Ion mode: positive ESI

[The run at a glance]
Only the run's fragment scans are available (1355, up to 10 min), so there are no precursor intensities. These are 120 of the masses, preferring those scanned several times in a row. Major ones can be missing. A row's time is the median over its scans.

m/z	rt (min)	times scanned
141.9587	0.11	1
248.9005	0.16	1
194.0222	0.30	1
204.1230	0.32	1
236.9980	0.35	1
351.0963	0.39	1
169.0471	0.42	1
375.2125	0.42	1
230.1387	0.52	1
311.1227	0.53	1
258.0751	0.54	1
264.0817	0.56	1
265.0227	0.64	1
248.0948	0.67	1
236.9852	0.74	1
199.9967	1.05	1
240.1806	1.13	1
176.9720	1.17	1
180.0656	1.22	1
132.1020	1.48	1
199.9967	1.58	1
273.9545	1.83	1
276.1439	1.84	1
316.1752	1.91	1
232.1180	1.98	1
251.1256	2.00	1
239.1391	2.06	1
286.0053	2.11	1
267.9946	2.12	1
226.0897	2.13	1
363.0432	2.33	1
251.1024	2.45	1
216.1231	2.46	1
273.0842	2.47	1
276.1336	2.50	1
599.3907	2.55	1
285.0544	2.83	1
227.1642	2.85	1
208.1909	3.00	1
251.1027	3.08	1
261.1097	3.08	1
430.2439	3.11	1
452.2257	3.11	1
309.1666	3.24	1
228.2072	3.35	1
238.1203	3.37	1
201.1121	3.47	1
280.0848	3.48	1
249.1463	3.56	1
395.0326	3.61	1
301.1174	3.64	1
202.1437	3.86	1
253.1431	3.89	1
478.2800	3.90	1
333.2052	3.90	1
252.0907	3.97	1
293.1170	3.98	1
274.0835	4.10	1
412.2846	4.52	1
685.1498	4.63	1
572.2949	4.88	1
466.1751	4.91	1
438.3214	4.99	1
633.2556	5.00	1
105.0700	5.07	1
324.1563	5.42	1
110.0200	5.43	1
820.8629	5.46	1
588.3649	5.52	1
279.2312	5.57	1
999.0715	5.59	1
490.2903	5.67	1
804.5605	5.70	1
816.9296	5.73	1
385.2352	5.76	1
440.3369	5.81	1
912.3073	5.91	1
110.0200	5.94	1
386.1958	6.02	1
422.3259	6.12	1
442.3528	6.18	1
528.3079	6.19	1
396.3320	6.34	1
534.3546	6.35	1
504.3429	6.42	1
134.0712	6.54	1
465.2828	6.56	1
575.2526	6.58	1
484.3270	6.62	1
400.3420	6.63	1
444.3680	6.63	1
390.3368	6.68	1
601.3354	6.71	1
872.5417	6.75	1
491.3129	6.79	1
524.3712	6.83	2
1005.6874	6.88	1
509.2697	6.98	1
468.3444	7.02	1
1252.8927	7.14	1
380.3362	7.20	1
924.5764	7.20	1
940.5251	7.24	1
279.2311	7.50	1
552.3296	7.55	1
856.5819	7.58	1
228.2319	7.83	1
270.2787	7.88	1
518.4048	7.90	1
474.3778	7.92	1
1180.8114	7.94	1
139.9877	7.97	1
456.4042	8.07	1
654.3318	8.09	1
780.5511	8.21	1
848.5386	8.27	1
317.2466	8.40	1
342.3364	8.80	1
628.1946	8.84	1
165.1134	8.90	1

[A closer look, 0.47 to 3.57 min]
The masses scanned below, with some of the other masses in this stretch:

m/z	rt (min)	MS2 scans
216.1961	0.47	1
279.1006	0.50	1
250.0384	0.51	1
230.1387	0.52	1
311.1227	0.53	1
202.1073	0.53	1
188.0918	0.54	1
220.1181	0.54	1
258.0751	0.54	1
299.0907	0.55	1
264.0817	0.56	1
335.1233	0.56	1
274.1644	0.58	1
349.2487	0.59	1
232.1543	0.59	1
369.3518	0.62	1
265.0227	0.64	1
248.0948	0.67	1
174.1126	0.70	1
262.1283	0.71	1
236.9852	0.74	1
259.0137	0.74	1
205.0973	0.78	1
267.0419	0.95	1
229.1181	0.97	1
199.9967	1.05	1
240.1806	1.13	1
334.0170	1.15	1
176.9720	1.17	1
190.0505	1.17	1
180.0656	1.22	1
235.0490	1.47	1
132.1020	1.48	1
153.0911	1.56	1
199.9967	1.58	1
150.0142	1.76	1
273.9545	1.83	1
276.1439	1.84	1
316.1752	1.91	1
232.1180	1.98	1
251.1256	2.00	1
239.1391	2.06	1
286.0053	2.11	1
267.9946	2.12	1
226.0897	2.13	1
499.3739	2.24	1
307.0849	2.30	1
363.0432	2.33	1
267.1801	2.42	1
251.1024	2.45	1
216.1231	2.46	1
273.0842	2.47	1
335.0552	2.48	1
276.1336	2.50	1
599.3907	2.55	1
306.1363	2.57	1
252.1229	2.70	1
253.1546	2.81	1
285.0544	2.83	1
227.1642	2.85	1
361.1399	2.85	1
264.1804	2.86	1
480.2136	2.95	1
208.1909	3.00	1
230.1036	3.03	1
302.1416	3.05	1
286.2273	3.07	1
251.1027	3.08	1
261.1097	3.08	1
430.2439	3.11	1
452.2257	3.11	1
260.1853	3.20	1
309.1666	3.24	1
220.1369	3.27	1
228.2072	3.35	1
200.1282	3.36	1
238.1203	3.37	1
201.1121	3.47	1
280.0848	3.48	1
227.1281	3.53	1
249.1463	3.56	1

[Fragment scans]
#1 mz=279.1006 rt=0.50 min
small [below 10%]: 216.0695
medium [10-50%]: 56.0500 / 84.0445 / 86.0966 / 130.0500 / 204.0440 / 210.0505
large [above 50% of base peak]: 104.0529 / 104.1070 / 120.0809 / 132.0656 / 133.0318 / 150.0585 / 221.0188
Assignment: The ion is C10H19N2O5S+. (p = 1.00). Likely class: Carboxylic acids and derivatives.
Annotated peaks:
  56.0500: C3H6N+
  84.0445: C4H6NO+
  86.0966: C5H12N+
  104.0529: C4H10NS+
  104.1070: C5H14NO+
  120.0809: C8H10N+
  130.0500: C5H8NO3+
  132.0656: C5H10NO3+
  133.0318: C5H9O2S+
  150.0585: C5H12NO2S+
  216.0695: C9H14NO3S+ loss of CH5NO2

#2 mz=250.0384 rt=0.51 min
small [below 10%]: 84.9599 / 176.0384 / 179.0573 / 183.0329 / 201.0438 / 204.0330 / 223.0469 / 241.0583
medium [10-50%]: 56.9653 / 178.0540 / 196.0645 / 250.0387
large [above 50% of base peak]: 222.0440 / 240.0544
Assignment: Probably not a sample metabolite as such: calcium adduct ion, CaC10H12NO4+. (p = 0.94)

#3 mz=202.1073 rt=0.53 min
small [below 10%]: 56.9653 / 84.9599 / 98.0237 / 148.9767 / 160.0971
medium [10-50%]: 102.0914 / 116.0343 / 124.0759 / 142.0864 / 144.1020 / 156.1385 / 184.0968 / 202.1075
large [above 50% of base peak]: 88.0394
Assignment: The ion is C9H16NO4+. (p = 1.00).
Annotated peaks:
  88.0394: C3H6NO2+
  98.0237: C4H4NO2+
  102.0914: C5H12NO+
  116.0343: C4H6NO3+ loss of C5H10O
  124.0759: C7H10NO+ loss of C2H6O3
  142.0864: C7H12NO2+ loss of C2H4O2
  144.1020: C7H14NO2+ loss of C2H2O2
  160.0971: C7H14NO3+ loss of C2H2O
  184.0968: C9H14NO3+ loss of H2O
  202.1075: C9H16NO4+ precursor

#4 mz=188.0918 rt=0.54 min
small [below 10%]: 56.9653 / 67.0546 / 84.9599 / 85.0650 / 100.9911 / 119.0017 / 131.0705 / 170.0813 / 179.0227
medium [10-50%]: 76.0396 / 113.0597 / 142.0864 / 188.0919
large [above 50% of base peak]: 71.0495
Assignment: The ion is C8H14NO4+. (p = 1.00). Likely class: Carboxylic acids and derivatives.
Structure candidates for C8H13NO4 [M+H]+, most likely first:
  0.08 CCCC(=O)CC(=O)NCC(=O)O (in silico)
  0.07 2-[[2-(oxolan-2-yl)acetyl]amino]acetic acid, O=C(O)CNC(=O)CC1CCCO1
  0.85 something else
Annotated peaks:
  71.0495: C4H7O+
  76.0396: C2H6NO2+
  113.0597: C6H9O2+ loss of C2H5NO2
  131.0705: C6H11O3+ loss of C2H3NO
  142.0864: C7H12NO2+ loss of CH2O2
  170.0813: C8H12NO3+ loss of H2O
  188.0919: C8H14NO4+ precursor

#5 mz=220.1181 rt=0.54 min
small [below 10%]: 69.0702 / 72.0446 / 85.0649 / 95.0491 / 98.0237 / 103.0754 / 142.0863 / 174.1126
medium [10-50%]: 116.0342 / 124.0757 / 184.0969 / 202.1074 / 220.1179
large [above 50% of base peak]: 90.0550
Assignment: pantothenic acid, C9H17NO5, [M+H]+, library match (level 2). SMILES CC(C)(CO)C(O)C(=O)NCCC(=O)O. Compound class: Organic oxygen compounds / Organooxygen compounds.
Annotated peaks:
  69.0702: C5H9+
  72.0446: C3H6NO+
  85.0649: C5H9O+
  90.0550: C3H8NO2+
  95.0491: C6H7O+
  98.0237: C4H4NO2+
  103.0754: C5H11O2+ (piece *C(O)C(C)(C)CO)
  116.0342: C4H6NO3+ (piece *C(=O)NCCC(=O)O)
  124.0757: C7H10NO+
  142.0863: C7H12NO2+ loss of C2H6O3
  174.1126: C8H16NO3+ loss of CH2O2
  184.0969: C9H14NO3+ loss of 2 H2O
  202.1074: C9H16NO4+ loss of H2O
  220.1179: C9H18NO5+ precursor

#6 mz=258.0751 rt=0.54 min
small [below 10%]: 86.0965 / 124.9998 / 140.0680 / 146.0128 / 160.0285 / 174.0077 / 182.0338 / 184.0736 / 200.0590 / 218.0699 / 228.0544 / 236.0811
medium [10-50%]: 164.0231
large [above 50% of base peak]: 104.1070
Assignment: Low-mass fragments fit 104.1070 C5H14NO+, 86.0965 C5H12N+. Often a marker: 104.1070 (choline); isomers are possible.

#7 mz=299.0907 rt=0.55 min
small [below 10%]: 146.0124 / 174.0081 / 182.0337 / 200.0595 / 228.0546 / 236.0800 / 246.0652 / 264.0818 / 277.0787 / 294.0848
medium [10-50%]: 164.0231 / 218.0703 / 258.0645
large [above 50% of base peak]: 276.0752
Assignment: Reads as metal adduct ion. (p = 0.68)

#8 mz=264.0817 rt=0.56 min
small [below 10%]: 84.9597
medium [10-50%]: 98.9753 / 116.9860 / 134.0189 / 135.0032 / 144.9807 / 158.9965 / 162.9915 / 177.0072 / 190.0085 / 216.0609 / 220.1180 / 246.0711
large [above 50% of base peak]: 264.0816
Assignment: Appears at about the same time as scan 5, and the two masses fit one molecule, C9H17NO5, as [M+H]+ there and [M+2Na-H]+ here. From this scan alone: Precursor loses H2O to 246.0711.

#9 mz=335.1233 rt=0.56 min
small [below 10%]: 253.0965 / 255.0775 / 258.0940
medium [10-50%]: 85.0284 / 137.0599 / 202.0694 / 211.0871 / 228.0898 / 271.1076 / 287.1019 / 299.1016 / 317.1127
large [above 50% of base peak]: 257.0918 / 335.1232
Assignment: C16H19N2O6+; most likely C16H18N2O6 as [M+H]+. No structure assigned. (p = 0.95).
Annotated peaks:
  85.0284: C4H5O2+
  137.0599: C8H9O2+
  211.0871: C13H11N2O+
  228.0898: C13H12N2O2+•
  253.0965: C15H13N2O2+
  257.0918: C14H13N2O3+ loss of C2H6O3
  271.1076: C15H15N2O3+ loss of CH2O2 + H2O
  287.1019: C15H15N2O4+ loss of CH4O2
  299.1016: C16H15N2O4+ loss of 2 H2O
  317.1127: C16H17N2O5+ loss of H2O
  335.1232: C16H19N2O6+ precursor

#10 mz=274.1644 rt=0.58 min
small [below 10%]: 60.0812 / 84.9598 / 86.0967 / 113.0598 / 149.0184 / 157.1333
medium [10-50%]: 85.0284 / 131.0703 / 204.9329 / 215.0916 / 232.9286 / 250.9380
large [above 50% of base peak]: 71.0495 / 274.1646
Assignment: Tentative composition C13H24NO5+. (p = 0.61).
Annotated peaks:
  60.0812: C3H10N+
  71.0495: C4H7O+
  85.0284: C4H5O2+
  86.0967: C5H12N+
  113.0598: C6H9O2+
  131.0703: C6H11O3+
  215.0916: C10H15O5+ loss of C3H9N
  274.1646: C13H24NO5+ precursor

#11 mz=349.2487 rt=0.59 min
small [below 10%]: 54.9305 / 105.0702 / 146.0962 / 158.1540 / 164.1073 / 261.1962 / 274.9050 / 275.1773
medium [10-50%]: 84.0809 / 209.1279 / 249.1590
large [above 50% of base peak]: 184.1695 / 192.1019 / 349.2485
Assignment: C20H33N2O3+; most likely C20H32N2O3 as [M+H]+. No structure assigned. (p = 0.87).
Structure candidates for C20H32N2O3 [M+H]+, most likely first:
  0.22 CC1(C)CC(O)CC(C)(C)N1CCNC(Cc1ccccc1)C(=O)O (in silico)
  0.78 something else
Annotated peaks:
  84.0809: C5H10N+
  105.0702: C8H9+
  146.0962: C10H12N+
  158.1540: C9H20NO+
  164.1073: C10H14NO+
  184.1695: C11H22NO+
  192.1019: C11H14NO2+
  209.1279: C11H17N2O2+
  249.1590: C14H21N2O2+
  261.1962: C16H25N2O+ loss of C4H8O2
  349.2485: C20H33N2O3+ precursor

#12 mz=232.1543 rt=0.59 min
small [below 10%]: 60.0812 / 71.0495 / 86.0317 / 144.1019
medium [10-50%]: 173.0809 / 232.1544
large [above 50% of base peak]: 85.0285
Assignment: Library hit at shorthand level: CAR 4:0 | C11H22NO4 | [M]+. Belongs to acylcarnitine.
Annotated peaks:
  60.0812: C3H10N+
  71.0495: C4H7O+
  85.0285: C4H5O2+
  144.1019: C7H14NO2+ loss of C4H8O2
  173.0809: C8H13O4+ loss of C3H9N
  232.1544: C11H22NO4+ precursor

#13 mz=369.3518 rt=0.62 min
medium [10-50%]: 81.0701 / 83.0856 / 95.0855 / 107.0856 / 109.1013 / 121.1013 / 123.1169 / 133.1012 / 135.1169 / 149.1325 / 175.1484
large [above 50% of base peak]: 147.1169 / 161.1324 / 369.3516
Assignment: The ion is C27H45+. (p = 1.00).
Annotated peaks:
  81.0701: C6H9+
  83.0856: C6H11+
  95.0855: C7H11+
  107.0856: C8H11+
  109.1013: C8H13+
  121.1013: C9H13+
  123.1169: C9H15+
  133.1012: C10H13+
  135.1169: C10H15+
  147.1169: C11H15+
  149.1325: C11H17+
  161.1324: C12H17+
  175.1484: C13H19+
  369.3516: C27H45+ precursor

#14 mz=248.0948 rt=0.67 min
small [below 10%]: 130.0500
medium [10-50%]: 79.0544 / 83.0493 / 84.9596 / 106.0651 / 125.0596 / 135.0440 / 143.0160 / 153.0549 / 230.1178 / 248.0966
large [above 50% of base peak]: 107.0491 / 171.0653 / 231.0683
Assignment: The ion is C10H18NO4S+. (p = 0.99).
Annotated peaks:
  79.0544: C6H7+
  83.0493: C5H7O+
  107.0491: C7H7O+
  125.0596: C7H9O2+
  135.0440: C8H7O2+
  143.0160: C6H7O2S+
  153.0549: C8H9O3+
  171.0653: C8H11O4+ loss of C2H7NS
  231.0683: C10H15O4S+ loss of NH3
  248.0966: C10H18NO4S+ precursor

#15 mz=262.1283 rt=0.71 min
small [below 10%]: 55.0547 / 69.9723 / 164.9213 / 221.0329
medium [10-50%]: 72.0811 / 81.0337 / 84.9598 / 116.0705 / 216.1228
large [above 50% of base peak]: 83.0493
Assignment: C11H20NO6+; most likely C11H19NO6 as [M+H]+. No structure assigned. (p = 0.96). Likely class: Carboxylic acids and derivatives.
Annotated peaks:
  55.0547: C4H7+
  72.0811: C4H10N+
  81.0337: C5H5O+
  83.0493: C5H7O+
  116.0705: C5H10NO2+
  216.1228: C10H18NO4+ loss of CH2O2

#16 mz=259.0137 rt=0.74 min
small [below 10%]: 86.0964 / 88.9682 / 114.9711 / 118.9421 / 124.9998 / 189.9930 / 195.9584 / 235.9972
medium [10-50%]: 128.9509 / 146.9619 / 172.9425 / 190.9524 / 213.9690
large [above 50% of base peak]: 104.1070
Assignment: Reads as inorganic or metal-containing ion. (p = 0.80)

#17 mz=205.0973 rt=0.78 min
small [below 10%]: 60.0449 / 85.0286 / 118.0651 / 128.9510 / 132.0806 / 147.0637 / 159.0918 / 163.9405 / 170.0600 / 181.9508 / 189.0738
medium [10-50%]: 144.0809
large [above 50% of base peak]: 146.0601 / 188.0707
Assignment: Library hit: Tryptophan; C11H12N2O2; [M+H]+; NC(Cc1c[nH]c2ccccc12)C(=O)O. The spectrum does not separate it from O=C(O)CNCc1c[nH]c2ccccc12. Belongs to Organoheterocyclic compounds / Indoles and derivatives.
Annotated peaks:
  118.0651: C8H8N+ loss of C3H5NO2
  132.0806: C9H10N+ loss of C2H3NO2
  144.0809: C10H10N+ loss of CH3NO2
  146.0601: C9H8NO+ loss of C2H5NO
  159.0918: C10H11N2+ loss of CH2O2
  170.0600: C11H8NO+ loss of H2O + NH3
  188.0707: C11H10NO2+ loss of NH3

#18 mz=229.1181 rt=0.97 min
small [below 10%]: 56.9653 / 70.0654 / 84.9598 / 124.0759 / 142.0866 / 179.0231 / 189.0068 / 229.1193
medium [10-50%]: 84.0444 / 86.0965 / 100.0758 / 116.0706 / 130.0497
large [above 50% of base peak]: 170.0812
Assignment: C10H17N2O4+; most likely C10H16N2O4 as [M+H]+. No structure assigned. (p = 0.84). Likely class: Carboxylic acids and derivatives.
Annotated peaks:
  70.0654: C4H8N+
  84.0444: C4H6NO+
  86.0965: C5H12N+
  100.0758: C5H10NO+
  116.0706: C5H10NO2+
  124.0759: C7H10NO+
  130.0497: C5H8NO3+ loss of C5H9NO
  142.0866: C7H12NO2+ loss of C3H5NO2
  170.0812: C8H12NO3+ loss of C2H5NO
  229.1193: C10H17N2O4+ precursor

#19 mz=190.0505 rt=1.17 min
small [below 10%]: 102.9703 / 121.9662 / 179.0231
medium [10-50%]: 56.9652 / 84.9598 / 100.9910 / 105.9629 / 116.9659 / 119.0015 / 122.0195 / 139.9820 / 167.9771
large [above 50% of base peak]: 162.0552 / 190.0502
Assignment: [M+H]+ of C10H7NO3, probably Kynurenic acid, O=C(O)c1cc(=O)c2ccccc2[nH]1.

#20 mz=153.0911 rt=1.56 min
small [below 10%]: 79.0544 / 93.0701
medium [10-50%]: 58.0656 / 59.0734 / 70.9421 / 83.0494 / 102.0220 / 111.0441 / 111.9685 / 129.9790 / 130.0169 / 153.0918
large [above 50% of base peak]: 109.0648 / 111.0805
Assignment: The ion is C9H13O2+. (p = 0.99).
Structure candidates for C9H12O2 [M+H]+, most likely first:
  0.26 Cc1ccc(C(C)CC=O)o1
  0.74 something else
Annotated peaks:
  79.0544: C6H7+ loss of C3H6O2
  83.0494: C5H7O+ loss of C4H6O
  93.0701: C7H9+ loss of C2H4O2
  109.0648: C7H9O+ loss of C2H4O
  111.0441: C6H7O2+ loss of C3H6
  111.0805: C7H11O+ loss of C2H2O
  153.0918: C9H13O2+ precursor

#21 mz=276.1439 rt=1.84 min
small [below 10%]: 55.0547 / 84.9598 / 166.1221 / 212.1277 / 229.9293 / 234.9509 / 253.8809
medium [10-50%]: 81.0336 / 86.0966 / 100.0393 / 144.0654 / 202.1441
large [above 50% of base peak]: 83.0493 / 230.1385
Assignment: C12H22NO6+; most likely C12H21NO6 as [M+H]+. No structure assigned. (p = 0.98). Likely class: Carboxylic acids and derivatives.
Annotated peaks:
  55.0547: C4H7+
  81.0336: C5H5O+
  83.0493: C5H7O+
  86.0966: C5H12N+
  100.0393: C4H6NO2+
  144.0654: C6H10NO3+
  166.1221: C10H16NO+
  202.1441: C10H20NO3+ loss of C2H2O3
  212.1277: C11H18NO3+ loss of CH2O2 + H2O
  230.1385: C11H20NO4+ loss of CH2O2

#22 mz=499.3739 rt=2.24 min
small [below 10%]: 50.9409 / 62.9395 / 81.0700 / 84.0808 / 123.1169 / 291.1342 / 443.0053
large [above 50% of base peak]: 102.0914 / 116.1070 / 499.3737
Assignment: C27H51N2O6+; most likely C27H50N2O6 as [M+H]+. No structure assigned. (p = 0.94).
Annotated peaks:
  81.0700: C6H9+
  84.0808: C5H10N+
  102.0914: C5H12NO+
  116.1070: C6H14NO+
  123.1169: C9H15+
  499.3737: C27H51N2O6+ precursor

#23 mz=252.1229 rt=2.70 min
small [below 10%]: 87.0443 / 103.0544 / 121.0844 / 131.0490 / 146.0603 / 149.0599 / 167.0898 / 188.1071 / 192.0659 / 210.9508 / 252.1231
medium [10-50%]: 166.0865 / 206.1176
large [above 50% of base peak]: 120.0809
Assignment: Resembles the [M+H]+ spectrum of 3-hydroxypentanoyl phenylalanine (CCC(O)CC(=O)NC(Cc1ccccc1)C(=O)O, m/z 266.1387); the precursor differs by -CH2. Likely C13H17NO4, observed as [M+H]+. Suggests one CH2 fewer (demethylated form or lower homolog).
Annotated peaks:
  87.0443: C4H7O2+
  103.0544: C8H7+
  120.0809: C8H10N+
  131.0490: C9H7O+
  146.0603: C9H8NO+
  149.0599: C9H9O2+
  166.0865: C9H12NO2+ loss of C4H6O2
  188.1071: C12H14NO+ loss of CH2O2 + H2O
  192.0659: C10H10NO3+ loss of C3H8O
  206.1176: C12H16NO2+ loss of CH2O2
  252.1231: C13H18NO4+ precursor

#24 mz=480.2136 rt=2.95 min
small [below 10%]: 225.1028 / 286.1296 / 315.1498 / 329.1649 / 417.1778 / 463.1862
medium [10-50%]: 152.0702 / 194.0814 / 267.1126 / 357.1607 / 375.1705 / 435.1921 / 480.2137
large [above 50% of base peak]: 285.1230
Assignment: C26H30N3O6+; most likely C26H29N3O6 as [M+H]+. No structure assigned. (p = 0.93).
Structure candidates for C26H29N3O6 [M+H]+, most likely first:
  0.11 C=CC1=C(C)C(=Cc2[nH]c(Cc3[nH]c(C=O)c(C)c3CCC(=O)O)c(CCC(=O)O)c2C)NC1=O
  0.09 C=CC1=C(C)C(=O)NC1=Cc1[nH]c(Cc2[nH]c(C=O)c(C)c2CCC(=O)O)c(CCC(=O)O)c1C
  0.80 something else
Annotated peaks:
  152.0702: C8H10NO2+
  194.0814: C10H12NO3+
  225.1028: C14H13N2O+
  267.1126: C16H15N2O2+
  285.1230: C16H17N2O3+
  286.1296: C13H20NO6+
  315.1498: C21H19N2O+
  329.1649: C22H21N2O+
  357.1607: C23H21N2O2+
  375.1705: C23H23N2O3+
  435.1921: C25H27N2O5+ loss of CH3NO
  463.1862: C26H27N2O6+ loss of NH3
  480.2137: C26H30N3O6+ precursor

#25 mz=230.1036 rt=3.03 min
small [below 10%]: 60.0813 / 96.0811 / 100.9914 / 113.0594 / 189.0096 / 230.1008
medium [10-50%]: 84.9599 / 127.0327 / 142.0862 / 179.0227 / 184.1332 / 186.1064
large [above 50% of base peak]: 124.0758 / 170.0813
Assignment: Tentative composition C10H16NO5+. (p = 0.59).
Annotated peaks:
  60.0813: C3H10N+
  96.0811: C6H10N+
  113.0594: C6H9O2+
  124.0758: C7H10NO+
  142.0862: C7H12NO2+ loss of C3H4O3
  170.0813: C8H12NO3+ loss of C2H4O2
  230.1008: C10H16NO5+ precursor

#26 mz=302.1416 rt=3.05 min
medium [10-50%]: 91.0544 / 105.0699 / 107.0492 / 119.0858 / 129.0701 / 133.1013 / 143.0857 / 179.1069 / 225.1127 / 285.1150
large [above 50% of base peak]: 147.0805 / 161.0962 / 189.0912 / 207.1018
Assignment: The ion is C14H24NO4S+. (p = 0.92).
Annotated peaks:
  91.0544: C7H7+
  105.0699: C8H9+
  107.0492: C7H7O+
  119.0858: C9H11+
  129.0701: C10H9+
  133.1013: C10H13+
  143.0857: C11H11+
  147.0805: C10H11O+
  161.0962: C11H13O+
  179.1069: C11H15O2+
  189.0912: C12H13O2+
  207.1018: C12H15O3+
  225.1127: C12H17O4+ loss of C2H7NS
  285.1150: C14H21O4S+ loss of NH3

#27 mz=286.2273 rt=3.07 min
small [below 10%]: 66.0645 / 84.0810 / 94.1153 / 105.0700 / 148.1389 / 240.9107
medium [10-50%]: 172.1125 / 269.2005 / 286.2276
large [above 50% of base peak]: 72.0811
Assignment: C18H28N3+; most likely C18H27N3 as [M+H]+. No structure assigned. (p = 0.81).
Annotated peaks:
  72.0811: C4H10N+
  84.0810: C5H10N+
  105.0700: C8H9+
  172.1125: C12H14N+
  269.2005: C18H25N2+ loss of NH3
  286.2276: C18H28N3+ precursor

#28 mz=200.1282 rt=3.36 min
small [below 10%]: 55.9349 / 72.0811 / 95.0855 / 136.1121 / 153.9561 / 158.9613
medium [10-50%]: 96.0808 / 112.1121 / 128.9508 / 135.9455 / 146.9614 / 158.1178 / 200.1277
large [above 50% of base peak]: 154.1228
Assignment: C10H18NO3+; most likely C10H17NO3 as [M+H]+. No structure assigned. (p = 0.95). Likely class: Carboxylic acids and derivatives.
Annotated peaks:
  72.0811: C4H10N+
  95.0855: C7H11+
  96.0808: C6H10N+
  112.1121: C7H14N+ loss of C3H4O3
  136.1121: C9H14N+ loss of CH2O2 + H2O
  154.1228: C9H16NO+ loss of CH2O2
  158.1178: C8H16NO2+ loss of C2H2O
  200.1277: C10H18NO3+ precursor

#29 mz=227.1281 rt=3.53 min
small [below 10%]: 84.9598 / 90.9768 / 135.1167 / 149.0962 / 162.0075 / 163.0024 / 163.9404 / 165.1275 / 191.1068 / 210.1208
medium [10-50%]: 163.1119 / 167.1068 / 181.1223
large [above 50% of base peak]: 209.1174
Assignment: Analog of Loliolide (CC1(C)CC(O)CC2(C)OC(=O)C=C12); mass difference +30.0106, +CH2O. Ion C12H19O4+, neutral C12H18O4. Treat the relationship as a lead only.
Annotated peaks:
  135.1167: C10H15+ loss of C2H4O4
  149.0962: C10H13O+ loss of C2H6O3
  163.1119: C11H15O+ loss of CH2O2 + H2O
  165.1275: C11H17O+ loss of CH2O3
  167.1068: C10H15O2+ loss of C2H4O2
  181.1223: C11H17O2+ loss of CH2O2
  191.1068: C12H15O2+ loss of 2 H2O
  209.1174: C12H17O3+ loss of H2O

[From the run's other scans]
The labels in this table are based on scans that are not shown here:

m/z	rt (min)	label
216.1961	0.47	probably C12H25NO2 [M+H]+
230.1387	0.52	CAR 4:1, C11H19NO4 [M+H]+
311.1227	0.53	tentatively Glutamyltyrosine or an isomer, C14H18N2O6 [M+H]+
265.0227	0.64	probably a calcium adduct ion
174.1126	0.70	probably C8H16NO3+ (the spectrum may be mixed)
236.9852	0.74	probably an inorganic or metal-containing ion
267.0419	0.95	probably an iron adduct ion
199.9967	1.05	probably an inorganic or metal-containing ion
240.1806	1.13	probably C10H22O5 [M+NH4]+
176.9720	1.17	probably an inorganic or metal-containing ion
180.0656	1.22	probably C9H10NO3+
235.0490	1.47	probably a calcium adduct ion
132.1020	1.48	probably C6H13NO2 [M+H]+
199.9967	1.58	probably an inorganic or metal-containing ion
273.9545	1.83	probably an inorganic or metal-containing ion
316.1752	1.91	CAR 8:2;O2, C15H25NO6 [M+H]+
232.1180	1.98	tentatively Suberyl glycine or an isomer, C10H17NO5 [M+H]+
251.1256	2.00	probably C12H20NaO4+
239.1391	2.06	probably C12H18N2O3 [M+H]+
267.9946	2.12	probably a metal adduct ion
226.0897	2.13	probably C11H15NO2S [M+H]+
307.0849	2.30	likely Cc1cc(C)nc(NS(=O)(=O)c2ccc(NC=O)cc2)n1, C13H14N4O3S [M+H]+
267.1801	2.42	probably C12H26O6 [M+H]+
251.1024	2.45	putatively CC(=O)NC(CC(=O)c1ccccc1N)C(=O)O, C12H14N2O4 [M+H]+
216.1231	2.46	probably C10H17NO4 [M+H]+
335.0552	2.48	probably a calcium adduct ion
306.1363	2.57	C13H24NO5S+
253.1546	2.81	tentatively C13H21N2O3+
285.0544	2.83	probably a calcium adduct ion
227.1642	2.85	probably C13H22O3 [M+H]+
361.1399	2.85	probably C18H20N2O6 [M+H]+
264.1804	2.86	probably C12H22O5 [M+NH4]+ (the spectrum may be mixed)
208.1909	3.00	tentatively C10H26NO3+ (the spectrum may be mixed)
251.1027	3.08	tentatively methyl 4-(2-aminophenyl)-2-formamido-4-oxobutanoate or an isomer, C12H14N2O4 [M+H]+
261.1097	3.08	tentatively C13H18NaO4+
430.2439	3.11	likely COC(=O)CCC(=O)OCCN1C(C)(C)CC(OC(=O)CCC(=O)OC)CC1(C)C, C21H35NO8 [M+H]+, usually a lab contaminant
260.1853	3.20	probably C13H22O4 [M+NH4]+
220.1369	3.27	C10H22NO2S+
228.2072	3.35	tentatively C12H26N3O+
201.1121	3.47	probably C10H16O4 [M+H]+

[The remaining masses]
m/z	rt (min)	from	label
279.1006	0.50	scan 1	C10H19N2O5S+
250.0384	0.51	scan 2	probably a calcium adduct ion
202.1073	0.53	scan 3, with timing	probably [M+H-H2O]+ of the molecule that gives 220.1181 (putatively pantothenic acid)
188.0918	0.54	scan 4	C8H14NO4+
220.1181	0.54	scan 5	putatively pantothenic acid, C9H17NO5 [M+H]+
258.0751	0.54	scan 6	unknown
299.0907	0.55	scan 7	probably a metal adduct ion
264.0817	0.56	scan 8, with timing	probably [M+2Na-H]+ of the molecule that gives 220.1181 (putatively pantothenic acid)
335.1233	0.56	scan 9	probably C16H18N2O6 [M+H]+
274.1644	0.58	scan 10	tentatively C13H24NO5+
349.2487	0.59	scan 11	probably C20H32N2O3 [M+H]+
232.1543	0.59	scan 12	putatively CAR 4:0, C11H22NO4 [M]+
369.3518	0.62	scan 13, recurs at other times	C27H45+ (perhaps background, or a peak's tail)
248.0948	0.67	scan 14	C10H18NO4S+
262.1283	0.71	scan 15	probably C11H19NO6 [M+H]+
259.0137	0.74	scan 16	probably an inorganic or metal-containing ion
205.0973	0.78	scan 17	putatively Tryptophan or an isomer, C11H12N2O2 [M+H]+
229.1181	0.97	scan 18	probably C10H16N2O4 [M+H]+
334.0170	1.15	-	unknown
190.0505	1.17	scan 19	likely Kynurenic acid, C10H7NO3 [M+H]+
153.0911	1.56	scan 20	C9H13O2+
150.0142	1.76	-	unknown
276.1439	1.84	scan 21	probably C12H21NO6 [M+H]+
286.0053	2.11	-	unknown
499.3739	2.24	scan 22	probably C27H50N2O6 [M+H]+
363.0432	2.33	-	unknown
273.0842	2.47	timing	probably [M+Na]+ of the molecule that gives 251.1024 (putatively CC(=O)NC(CC(=O)c1ccccc1N)C(=O)O)
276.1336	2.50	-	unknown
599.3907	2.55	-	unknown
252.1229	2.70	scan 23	probably C13H17NO4 [M+H]+
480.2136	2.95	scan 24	probably C26H29N3O6 [M+H]+
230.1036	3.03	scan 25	tentatively C10H16NO5+
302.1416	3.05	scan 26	C14H24NO4S+
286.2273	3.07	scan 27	probably C18H27N3 [M+H]+
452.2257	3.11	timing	probably [M+Na]+ of the molecule that gives 430.2439 (C21H35NO8), usually a lab contaminant
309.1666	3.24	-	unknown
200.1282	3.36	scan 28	probably C10H17NO3 [M+H]+
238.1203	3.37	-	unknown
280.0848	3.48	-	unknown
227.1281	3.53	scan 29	C12H19O4+
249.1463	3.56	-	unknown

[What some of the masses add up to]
- At 0.54 min, 3 masses probably come from one molecule, putatively pantothenic acid (C9H17NO5): 220.1181 [M+H]+, 202.1073 [M+H-H2O]+ and 264.0817 [M+2Na-H]+.
- At 2.45 min, 2 masses probably come from one molecule, putatively CC(=O)NC(CC(=O)c1ccccc1N)C(=O)O (C12H14N2O4): 251.1024 [M+H]+ and 273.0842 [M+Na]+.
- At 3.11 min, 2 masses probably come from one molecule, likely COC(=O)CCC(=O)OCCN1C(C)(C)CC(OC(=O)CCC(=O)OC)CC1(C)C (C21H35NO8), usually a lab contaminant: 430.2439 [M+H]+ and 452.2257 [M+Na]+.